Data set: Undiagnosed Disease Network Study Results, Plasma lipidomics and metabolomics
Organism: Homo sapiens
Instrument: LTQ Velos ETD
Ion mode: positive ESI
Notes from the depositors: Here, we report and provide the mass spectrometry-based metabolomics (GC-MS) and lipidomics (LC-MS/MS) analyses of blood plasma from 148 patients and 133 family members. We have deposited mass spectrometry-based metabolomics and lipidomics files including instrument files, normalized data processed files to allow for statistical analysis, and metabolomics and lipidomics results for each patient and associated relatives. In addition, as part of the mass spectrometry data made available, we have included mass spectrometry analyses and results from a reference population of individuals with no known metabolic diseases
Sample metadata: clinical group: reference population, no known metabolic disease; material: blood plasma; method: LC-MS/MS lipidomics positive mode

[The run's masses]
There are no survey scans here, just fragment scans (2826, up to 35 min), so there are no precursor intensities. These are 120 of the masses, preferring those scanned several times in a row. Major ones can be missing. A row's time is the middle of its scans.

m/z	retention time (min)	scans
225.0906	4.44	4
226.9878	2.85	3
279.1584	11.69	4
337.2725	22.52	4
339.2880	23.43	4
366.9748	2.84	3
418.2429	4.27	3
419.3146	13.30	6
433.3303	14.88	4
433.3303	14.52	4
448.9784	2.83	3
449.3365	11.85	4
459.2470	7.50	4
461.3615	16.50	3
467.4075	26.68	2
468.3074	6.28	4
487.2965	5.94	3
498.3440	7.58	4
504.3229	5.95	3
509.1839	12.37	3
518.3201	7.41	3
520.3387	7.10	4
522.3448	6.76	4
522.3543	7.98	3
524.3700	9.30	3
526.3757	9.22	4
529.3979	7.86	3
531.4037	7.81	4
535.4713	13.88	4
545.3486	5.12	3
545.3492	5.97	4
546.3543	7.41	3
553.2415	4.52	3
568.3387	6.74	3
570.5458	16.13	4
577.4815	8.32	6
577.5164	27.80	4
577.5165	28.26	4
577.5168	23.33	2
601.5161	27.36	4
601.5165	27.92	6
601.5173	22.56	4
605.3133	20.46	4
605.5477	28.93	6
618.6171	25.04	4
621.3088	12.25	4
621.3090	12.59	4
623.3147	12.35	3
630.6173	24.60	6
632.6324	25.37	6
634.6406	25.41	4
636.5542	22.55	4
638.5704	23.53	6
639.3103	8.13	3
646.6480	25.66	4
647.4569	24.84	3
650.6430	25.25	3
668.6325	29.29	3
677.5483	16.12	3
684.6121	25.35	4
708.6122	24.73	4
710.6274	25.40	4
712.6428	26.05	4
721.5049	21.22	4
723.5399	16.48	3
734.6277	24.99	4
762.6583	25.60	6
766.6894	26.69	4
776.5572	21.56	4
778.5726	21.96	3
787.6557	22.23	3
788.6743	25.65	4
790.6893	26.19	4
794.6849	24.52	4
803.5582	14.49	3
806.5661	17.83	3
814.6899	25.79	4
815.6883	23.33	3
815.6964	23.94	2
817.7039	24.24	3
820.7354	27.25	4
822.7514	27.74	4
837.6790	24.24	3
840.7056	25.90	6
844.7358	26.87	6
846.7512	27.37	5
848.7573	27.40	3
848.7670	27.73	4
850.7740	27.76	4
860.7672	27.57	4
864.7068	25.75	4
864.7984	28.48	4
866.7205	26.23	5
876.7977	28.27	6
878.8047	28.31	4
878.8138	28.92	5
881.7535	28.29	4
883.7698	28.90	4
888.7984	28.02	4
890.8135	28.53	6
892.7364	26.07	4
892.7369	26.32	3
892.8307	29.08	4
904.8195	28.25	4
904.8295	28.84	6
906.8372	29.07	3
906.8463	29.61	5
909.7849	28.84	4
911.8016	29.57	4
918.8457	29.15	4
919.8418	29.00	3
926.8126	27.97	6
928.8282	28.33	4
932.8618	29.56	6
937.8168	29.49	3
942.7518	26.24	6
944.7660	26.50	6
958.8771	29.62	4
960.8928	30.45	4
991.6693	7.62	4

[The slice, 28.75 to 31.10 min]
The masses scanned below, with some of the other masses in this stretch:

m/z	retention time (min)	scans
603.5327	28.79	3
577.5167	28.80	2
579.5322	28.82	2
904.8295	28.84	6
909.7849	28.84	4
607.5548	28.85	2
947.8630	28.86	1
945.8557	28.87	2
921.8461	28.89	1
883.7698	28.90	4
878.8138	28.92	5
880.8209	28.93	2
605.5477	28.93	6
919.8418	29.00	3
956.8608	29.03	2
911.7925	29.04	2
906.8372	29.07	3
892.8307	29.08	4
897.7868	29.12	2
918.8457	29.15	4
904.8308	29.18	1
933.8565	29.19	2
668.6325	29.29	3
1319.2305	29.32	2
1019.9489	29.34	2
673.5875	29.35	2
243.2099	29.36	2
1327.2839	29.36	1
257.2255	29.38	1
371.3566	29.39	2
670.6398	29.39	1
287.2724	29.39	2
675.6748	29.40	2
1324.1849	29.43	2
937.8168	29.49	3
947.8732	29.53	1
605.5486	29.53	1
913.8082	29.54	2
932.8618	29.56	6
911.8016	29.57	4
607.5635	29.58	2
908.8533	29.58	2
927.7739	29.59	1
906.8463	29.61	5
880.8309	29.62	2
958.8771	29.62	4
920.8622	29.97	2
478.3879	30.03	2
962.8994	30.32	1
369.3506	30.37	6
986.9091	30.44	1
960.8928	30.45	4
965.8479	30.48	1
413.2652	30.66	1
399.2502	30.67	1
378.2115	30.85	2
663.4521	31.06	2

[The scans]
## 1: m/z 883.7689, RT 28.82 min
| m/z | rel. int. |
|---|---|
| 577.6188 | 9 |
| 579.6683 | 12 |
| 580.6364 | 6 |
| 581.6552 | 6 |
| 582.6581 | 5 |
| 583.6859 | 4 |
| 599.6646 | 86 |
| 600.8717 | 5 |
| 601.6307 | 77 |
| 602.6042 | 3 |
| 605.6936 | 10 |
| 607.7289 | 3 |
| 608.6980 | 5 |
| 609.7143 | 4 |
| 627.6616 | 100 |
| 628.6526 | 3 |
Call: The ion is C55H104NaO6+. A better scan would help confirm this.

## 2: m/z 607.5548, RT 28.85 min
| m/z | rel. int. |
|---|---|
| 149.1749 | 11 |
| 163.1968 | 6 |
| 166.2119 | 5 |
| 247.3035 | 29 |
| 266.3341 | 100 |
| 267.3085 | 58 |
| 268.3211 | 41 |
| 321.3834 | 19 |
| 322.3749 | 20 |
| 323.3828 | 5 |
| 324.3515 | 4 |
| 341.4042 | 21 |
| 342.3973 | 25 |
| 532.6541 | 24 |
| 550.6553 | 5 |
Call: Ion formula probably C39H73O4+. The selected precursor is its M+2 isotope peak.

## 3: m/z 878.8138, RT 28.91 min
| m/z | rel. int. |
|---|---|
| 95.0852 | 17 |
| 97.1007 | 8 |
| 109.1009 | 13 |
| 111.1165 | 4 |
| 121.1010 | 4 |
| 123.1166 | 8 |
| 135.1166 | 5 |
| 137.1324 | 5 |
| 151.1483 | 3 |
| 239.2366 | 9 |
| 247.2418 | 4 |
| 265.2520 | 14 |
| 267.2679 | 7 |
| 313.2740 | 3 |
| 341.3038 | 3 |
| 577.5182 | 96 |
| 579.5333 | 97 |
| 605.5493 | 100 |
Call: Lipid: TG 52:1 (C55H104O6, [M+NH4]+).
Peaks: 605.5493 C39H73O4+ | 579.5333 C37H71O4+ | 577.5182 C37H69O4+ | 267.2679 C18H35O+ | 265.2520 C18H33O+ | 247.2418 C18H31+ | 239.2366 C16H31O+ | 137.1324 C10H17+ | 135.1166 C10H15+ | 123.1166 C9H15+ | 121.1010 C9H13+ | 111.1165 C8H15+ | 109.1009 C8H13+ | 97.1007 C7H13+ | 95.0852 C7H11+

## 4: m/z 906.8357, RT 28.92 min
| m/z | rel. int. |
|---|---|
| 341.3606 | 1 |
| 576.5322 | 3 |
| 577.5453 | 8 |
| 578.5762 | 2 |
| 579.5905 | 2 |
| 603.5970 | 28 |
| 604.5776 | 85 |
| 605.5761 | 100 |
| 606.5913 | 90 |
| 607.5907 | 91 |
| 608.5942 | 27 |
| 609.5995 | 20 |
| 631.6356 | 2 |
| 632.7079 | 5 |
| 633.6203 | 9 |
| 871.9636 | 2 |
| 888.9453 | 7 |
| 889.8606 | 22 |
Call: Ion formula probably C57H110NO6+. The selected precursor is its M+2 isotope peak.

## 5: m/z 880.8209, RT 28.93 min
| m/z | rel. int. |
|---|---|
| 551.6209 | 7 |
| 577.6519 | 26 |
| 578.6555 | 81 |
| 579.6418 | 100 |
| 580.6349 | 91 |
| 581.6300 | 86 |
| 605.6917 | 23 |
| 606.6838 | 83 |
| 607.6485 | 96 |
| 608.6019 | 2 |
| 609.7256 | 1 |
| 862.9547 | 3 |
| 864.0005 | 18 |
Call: Ion formula probably C55H108NO6+. The selected precursor is its M+2 isotope peak.

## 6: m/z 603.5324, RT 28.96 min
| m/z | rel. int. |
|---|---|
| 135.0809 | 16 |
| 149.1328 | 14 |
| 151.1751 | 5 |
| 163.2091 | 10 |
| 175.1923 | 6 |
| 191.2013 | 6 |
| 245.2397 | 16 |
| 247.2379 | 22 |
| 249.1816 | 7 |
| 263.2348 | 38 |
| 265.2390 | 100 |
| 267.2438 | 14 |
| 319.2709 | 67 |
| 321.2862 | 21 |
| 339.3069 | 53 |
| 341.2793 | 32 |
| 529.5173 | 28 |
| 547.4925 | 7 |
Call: Ion formula probably C39H71O4+.

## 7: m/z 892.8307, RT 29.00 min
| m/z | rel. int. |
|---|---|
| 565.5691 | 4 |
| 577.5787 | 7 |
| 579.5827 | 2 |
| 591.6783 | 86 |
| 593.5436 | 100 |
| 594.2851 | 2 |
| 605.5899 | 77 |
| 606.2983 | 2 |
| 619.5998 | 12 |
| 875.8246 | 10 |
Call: The ion is C56H110NO6+. A better scan would help confirm this.

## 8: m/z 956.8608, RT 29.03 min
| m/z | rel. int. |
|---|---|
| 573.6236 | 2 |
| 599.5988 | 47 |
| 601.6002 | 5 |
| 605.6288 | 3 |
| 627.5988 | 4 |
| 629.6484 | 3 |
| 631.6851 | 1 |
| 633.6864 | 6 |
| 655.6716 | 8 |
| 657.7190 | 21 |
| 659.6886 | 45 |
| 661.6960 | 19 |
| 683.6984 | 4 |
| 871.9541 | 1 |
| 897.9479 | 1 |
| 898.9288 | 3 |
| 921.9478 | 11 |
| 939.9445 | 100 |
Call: Ion formula probably C61H114NO6+.

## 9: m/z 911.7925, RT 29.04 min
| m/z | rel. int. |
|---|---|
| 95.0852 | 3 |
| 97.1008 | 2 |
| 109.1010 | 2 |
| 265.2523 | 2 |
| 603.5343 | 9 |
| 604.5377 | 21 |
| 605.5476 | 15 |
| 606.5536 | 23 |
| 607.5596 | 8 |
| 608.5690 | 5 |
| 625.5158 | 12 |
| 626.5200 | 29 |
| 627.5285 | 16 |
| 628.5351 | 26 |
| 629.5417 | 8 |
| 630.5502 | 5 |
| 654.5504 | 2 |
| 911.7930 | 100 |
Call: Ion formula probably C57H106NaO6+. The selected precursor is its M+2 isotope peak.

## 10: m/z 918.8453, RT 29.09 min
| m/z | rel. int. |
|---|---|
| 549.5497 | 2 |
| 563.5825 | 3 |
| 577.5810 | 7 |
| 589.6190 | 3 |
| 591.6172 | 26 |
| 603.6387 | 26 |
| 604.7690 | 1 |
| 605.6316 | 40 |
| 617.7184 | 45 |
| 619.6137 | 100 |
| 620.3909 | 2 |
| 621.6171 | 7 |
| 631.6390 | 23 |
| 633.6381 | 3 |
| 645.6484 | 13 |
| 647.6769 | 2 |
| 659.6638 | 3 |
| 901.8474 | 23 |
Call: Ion formula probably C58H112NO6+.

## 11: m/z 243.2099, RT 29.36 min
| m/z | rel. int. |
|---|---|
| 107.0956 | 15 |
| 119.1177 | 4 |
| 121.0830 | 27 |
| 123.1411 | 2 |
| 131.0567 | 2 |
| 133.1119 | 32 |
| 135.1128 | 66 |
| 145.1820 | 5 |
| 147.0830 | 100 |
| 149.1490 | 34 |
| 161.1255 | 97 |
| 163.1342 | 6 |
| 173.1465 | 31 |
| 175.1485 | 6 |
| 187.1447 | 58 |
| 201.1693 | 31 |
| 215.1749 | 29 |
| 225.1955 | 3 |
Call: The ion is C18H27+. A better scan would help confirm this. Some main peaks are unassigned, so the spectrum may be mixed.

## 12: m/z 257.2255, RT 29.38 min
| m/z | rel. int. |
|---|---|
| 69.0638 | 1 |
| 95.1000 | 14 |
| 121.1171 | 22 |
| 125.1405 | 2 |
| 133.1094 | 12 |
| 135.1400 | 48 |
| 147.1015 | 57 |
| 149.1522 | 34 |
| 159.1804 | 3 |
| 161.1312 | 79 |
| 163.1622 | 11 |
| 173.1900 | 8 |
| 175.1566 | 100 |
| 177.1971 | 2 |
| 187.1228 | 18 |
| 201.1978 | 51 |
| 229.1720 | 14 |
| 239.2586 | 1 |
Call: The ion is C19H29+. A better scan would help confirm this. Some main peaks are unassigned, so the spectrum may be mixed.

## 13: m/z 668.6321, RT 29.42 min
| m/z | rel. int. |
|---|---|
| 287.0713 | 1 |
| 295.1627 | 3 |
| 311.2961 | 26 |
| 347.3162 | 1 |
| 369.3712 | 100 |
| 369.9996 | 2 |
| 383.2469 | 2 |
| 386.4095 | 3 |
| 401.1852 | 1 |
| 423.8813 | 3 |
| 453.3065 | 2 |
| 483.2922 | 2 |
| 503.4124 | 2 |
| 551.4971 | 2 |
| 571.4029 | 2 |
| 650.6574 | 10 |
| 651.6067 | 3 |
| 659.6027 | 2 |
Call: Ion formula probably C45H82NO2+.
Peaks: 369.3712 C24H49O2+

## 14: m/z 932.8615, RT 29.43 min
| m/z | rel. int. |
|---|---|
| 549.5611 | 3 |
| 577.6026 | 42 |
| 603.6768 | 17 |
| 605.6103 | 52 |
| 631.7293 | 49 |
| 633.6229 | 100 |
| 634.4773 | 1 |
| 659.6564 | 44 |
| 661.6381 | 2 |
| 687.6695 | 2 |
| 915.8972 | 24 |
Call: Ion formula probably C59H114NO6+.

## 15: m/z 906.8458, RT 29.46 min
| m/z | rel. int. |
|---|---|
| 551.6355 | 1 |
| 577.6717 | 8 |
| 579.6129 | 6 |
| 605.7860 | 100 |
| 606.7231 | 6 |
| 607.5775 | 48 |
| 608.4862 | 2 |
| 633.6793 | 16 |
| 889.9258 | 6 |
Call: The ion is C57H112NO6+. A better scan would help confirm this.

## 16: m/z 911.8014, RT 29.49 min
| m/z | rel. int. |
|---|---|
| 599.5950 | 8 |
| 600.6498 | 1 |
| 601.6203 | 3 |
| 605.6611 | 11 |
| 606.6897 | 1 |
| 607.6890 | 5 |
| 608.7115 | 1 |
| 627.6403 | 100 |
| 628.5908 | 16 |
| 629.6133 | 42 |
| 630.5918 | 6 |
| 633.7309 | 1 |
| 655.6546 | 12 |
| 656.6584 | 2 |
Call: Ion formula probably C59H107O6+.
Peaks: 627.6403 C44H83O+ | 599.5950 C38H79O4+

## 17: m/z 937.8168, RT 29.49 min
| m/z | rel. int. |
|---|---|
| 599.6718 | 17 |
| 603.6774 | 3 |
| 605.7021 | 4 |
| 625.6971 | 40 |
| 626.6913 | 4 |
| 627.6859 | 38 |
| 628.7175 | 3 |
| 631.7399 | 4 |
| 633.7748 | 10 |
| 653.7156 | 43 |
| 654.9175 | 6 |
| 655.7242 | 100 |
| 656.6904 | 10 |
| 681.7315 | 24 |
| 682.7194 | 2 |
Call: The ion is C59H110NaO6+. A better scan would help confirm this.

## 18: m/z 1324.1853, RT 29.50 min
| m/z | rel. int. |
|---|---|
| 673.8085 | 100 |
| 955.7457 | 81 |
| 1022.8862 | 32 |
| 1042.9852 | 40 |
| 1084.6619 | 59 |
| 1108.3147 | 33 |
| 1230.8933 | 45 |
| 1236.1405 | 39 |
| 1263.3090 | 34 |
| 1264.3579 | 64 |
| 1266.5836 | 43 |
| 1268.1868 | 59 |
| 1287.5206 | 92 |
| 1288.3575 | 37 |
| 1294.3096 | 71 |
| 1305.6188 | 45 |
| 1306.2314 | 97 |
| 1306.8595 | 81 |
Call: Ion formula probably C90H156NaO4+. Another ion of the same compound would help confirm this.

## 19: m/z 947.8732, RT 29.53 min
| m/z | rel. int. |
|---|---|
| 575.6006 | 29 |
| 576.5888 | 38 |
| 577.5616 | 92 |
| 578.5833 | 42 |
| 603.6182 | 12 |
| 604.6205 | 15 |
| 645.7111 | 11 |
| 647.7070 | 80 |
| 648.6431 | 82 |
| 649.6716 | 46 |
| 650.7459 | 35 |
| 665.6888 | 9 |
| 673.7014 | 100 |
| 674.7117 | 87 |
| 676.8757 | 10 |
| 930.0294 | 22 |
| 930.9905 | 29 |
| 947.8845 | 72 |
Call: Ion formula probably C59H115N2O6+. A better scan would help confirm this.

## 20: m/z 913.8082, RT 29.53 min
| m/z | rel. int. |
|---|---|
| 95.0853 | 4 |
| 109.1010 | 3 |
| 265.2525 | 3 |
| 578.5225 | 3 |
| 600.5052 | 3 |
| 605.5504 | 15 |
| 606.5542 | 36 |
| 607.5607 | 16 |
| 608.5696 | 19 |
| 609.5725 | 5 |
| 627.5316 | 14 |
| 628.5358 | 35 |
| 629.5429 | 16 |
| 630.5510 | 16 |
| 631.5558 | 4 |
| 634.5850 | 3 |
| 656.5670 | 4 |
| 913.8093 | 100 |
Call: Fragments with one fitting formula: 109.1010 C8H13+, 95.0853 C7H11+.

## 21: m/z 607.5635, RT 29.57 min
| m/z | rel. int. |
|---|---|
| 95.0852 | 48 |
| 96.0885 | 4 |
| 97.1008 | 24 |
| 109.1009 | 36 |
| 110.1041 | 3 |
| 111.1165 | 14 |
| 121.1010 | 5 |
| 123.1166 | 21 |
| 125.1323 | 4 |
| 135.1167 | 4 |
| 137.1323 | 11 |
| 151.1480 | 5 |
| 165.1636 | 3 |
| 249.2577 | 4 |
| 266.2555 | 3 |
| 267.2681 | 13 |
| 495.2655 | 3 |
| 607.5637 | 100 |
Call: The ion is C39H75O4+.
Peaks: 607.5637 C39H75O4+ precursor | 267.2681 C18H35O+ | 249.2577 C18H33+ | 165.1636 C12H21+ | 151.1480 C11H19+ | 137.1323 C10H17+ | 135.1167 C10H15+ | 125.1323 C9H17+ | 123.1166 C9H15+ | 121.1010 C9H13+ | 111.1165 C8H15+ | 109.1009 C8H13+ | 97.1008 C7H13+ | 95.0852 C7H11+

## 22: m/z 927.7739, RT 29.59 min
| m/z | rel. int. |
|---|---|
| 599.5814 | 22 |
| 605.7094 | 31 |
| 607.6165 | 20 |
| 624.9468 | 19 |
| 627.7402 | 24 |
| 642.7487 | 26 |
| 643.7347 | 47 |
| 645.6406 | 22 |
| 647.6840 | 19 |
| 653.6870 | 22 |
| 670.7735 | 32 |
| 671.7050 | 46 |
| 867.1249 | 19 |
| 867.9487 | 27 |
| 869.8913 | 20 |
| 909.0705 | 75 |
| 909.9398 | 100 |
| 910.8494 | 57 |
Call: Ion formula probably C57H108KO6+. Another ion of the same compound would help confirm this.

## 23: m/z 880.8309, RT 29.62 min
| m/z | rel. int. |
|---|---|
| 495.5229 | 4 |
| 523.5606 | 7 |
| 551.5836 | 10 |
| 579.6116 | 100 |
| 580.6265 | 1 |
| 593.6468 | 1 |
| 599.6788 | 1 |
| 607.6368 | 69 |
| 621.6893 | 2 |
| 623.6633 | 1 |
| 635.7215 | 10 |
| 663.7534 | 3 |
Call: Ion formula probably C55H110NO6+.

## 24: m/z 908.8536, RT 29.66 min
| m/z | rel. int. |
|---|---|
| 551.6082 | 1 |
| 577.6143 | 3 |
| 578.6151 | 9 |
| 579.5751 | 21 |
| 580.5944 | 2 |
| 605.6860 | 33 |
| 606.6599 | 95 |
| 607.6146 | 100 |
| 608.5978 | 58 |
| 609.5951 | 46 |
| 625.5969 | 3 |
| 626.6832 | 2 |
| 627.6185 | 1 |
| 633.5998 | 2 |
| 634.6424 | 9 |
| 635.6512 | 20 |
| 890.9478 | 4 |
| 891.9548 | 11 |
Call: Ion formula probably C57H112NO6+. The selected precursor is its M+2 isotope peak.

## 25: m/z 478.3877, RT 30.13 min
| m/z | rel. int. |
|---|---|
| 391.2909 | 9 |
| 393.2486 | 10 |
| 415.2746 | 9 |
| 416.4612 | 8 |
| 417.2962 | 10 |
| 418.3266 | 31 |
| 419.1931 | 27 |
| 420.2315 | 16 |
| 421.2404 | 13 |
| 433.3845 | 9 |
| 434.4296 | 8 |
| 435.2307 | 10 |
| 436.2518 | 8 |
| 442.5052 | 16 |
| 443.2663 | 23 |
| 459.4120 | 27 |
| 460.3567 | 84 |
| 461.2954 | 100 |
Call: Ion formula probably C29H52NO4+. A better scan would help confirm this.

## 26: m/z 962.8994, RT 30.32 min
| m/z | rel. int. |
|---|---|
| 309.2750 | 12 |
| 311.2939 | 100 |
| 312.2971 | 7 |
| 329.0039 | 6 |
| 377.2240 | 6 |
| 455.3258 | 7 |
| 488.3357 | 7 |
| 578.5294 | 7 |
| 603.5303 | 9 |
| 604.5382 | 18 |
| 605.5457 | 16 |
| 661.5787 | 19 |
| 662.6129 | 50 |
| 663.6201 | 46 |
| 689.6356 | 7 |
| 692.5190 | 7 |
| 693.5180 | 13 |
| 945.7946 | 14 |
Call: The ion is C61H118NO6+. The selected precursor is its M+2 isotope peak.

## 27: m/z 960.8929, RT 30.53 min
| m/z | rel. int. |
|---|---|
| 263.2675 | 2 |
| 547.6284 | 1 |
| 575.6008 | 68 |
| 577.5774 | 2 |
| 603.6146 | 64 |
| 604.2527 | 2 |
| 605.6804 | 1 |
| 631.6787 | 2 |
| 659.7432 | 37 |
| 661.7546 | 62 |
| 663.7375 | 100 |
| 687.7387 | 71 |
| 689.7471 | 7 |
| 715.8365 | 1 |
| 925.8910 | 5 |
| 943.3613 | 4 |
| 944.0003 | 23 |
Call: The ion is C61H118NO6+.
Peaks: 687.7387 C48H95O+ | 663.7375 C46H95O+ | 661.7546 C47H97+ | 659.7432 C47H95+

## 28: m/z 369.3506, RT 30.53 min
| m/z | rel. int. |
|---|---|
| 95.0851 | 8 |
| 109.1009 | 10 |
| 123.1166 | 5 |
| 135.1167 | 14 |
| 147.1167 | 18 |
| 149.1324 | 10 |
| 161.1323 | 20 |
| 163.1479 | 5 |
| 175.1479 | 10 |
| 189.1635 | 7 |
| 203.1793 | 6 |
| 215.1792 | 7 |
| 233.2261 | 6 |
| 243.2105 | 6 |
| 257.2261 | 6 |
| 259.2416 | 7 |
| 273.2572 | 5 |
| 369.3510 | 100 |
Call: The ion is C27H45+. Class: Steroids and steroid derivatives.
Peaks: 369.3510 C27H45+ precursor | 273.2572 C20H33+ | 259.2416 C19H31+ | 257.2261 C19H29+ | 243.2105 C18H27+ | 233.2261 C17H29+ | 215.1792 C16H23+ | 203.1793 C15H23+ | 189.1635 C14H21+ | 175.1479 C13H19+ | 163.1479 C12H19+ | 161.1323 C12H17+ | 149.1324 C11H17+ | 147.1167 C11H15+ | 135.1167 C10H15+ | 123.1166 C9H15+ | 109.1009 C8H13+ | 95.0851 C7H11+

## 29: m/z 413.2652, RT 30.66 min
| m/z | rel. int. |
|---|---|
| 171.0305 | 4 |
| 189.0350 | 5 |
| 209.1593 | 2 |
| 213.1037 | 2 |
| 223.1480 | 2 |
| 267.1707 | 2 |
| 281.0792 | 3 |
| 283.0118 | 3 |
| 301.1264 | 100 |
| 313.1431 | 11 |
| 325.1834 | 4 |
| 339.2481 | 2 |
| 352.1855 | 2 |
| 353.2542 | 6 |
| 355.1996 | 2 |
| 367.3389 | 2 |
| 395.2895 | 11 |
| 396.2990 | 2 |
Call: Ion formula probably C24H38NaO4+. A better scan would help confirm this.

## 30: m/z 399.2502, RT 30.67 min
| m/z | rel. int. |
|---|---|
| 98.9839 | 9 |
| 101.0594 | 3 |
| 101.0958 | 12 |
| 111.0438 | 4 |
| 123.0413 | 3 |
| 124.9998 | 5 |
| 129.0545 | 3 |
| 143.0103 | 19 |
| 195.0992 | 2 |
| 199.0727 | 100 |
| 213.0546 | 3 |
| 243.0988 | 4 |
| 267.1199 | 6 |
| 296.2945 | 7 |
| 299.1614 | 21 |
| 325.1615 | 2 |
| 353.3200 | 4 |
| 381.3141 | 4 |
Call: Formula C18H39O7P, ion [M+H]+. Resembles Tri(butoxyethyl)phosphate (CCCCOCCOP(=O)(OCCOCCCC)OCCOCCCC) but not peak for peak; possibly an isomer.
Peaks: 299.1614 C12H28O6P+ | 243.0988 C8H20O6P+ | 199.0727 C6H16O5P+ | 143.0103 C2H8O5P+ | 124.9998 C2H6O4P+ | 101.0958 C6H13O+ | 98.9839 H4O4P+

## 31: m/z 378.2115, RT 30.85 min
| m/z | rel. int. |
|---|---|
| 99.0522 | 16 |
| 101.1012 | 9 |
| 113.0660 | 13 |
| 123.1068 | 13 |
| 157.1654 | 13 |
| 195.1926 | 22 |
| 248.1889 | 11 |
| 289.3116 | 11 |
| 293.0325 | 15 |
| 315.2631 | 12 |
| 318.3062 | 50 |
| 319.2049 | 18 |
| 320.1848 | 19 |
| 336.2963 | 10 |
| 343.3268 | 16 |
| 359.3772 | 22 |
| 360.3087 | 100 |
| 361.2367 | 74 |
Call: Ion formula probably C17H32NO8+. A better scan would help confirm this.

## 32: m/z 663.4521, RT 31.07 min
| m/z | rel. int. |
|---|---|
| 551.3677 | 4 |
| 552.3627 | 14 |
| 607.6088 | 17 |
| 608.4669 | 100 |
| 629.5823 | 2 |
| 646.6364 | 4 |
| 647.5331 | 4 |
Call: Ion formula probably C42H64O4P+. A better scan would help confirm this. Some main peaks are unassigned, so the spectrum may be mixed.

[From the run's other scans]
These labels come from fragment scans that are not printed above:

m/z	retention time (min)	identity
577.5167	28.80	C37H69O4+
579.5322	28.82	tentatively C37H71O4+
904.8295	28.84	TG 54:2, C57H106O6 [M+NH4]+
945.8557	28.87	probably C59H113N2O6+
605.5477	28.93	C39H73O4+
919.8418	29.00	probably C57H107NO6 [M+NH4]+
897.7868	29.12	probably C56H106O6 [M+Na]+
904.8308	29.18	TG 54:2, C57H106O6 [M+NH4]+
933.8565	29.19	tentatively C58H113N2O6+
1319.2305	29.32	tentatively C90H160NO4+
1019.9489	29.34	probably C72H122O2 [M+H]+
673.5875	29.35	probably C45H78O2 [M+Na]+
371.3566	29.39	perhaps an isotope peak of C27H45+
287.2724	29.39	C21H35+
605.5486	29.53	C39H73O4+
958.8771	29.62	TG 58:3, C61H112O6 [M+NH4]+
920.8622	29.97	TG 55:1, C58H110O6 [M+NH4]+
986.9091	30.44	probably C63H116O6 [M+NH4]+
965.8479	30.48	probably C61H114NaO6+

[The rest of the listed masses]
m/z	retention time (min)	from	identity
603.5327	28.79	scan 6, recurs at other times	tentatively C39H71O4+ (perhaps background, or a peak's tail)
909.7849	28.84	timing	probably [M+Na]+ of the molecule that gives 904.8295 (TG 54:2)
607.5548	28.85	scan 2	perhaps an isotope peak of C39H73O4+
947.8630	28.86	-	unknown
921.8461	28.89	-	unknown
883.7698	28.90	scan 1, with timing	probably [M+Na]+ of the molecule that gives 878.8138 (TG 52:1)
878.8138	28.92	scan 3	TG 52:1, C55H104O6 [M+NH4]+
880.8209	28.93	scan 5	perhaps an isotope peak of C55H108NO6+
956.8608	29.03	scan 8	tentatively C61H114NO6+
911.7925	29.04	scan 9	perhaps an isotope peak of C57H106NaO6+
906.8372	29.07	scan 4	perhaps an isotope peak of C57H110NO6+
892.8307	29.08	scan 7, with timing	probably [M+NH4]+ of the molecule that gives 897.7868 (C56H106O6)
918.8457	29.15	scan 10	tentatively C58H112NO6+
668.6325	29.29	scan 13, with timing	probably [M+NH4]+ of the molecule that gives 673.5875 (C45H78O2)
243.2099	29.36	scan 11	probably C18H27+ (the spectrum may be mixed)
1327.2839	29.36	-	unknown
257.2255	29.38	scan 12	probably C19H29+ (the spectrum may be mixed)
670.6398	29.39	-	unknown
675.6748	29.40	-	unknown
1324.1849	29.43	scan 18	tentatively C90H156NaO4+
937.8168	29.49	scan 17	probably C59H110NaO6+
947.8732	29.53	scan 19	tentatively C59H115N2O6+
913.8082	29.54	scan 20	unknown
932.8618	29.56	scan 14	tentatively C59H114NO6+
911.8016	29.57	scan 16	tentatively C59H107O6+
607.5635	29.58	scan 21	C39H75O4+
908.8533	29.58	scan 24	perhaps an isotope peak of C57H112NO6+
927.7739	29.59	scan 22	tentatively C57H108KO6+
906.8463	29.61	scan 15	probably C57H112NO6+
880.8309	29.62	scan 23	tentatively C55H110NO6+
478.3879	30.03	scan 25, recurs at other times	tentatively C29H52NO4+ (perhaps background, or a peak's tail)
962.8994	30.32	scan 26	perhaps an isotope peak of C61H118NO6+
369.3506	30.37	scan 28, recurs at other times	C27H45+ (perhaps background, or a peak's tail)
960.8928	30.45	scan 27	C61H118NO6+
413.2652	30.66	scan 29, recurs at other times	tentatively C24H38NaO4+ (perhaps background, or a peak's tail)
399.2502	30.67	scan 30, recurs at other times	tentatively Tri(butoxyethyl)phosphate or an isomer, C18H39O7P [M+H]+, usually a lab contaminant (perhaps background, or a peak's tail)
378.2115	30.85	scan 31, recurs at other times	tentatively C17H32NO8+ (perhaps background, or a peak's tail)
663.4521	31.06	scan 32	tentatively C42H64O4P+ (the spectrum may be mixed)

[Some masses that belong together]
- At 28.84 min, 2 masses probably come from one molecule, TG 54:2 (C57H106O6): 904.8295 [M+NH4]+ and 909.7849 [M+Na]+.
- At 28.92 min, 2 masses probably come from one molecule, TG 52:1 (C55H104O6): 878.8138 [M+NH4]+ and 883.7698 [M+Na]+.
- At 29.12 min, 2 masses probably come from one molecule, C56H106O6: 897.7868 [M+Na]+ and 892.8307 [M+NH4]+.
- At 29.35 min, 2 masses probably come from one molecule, C45H78O2: 673.5875 [M+Na]+ and 668.6325 [M+NH4]+.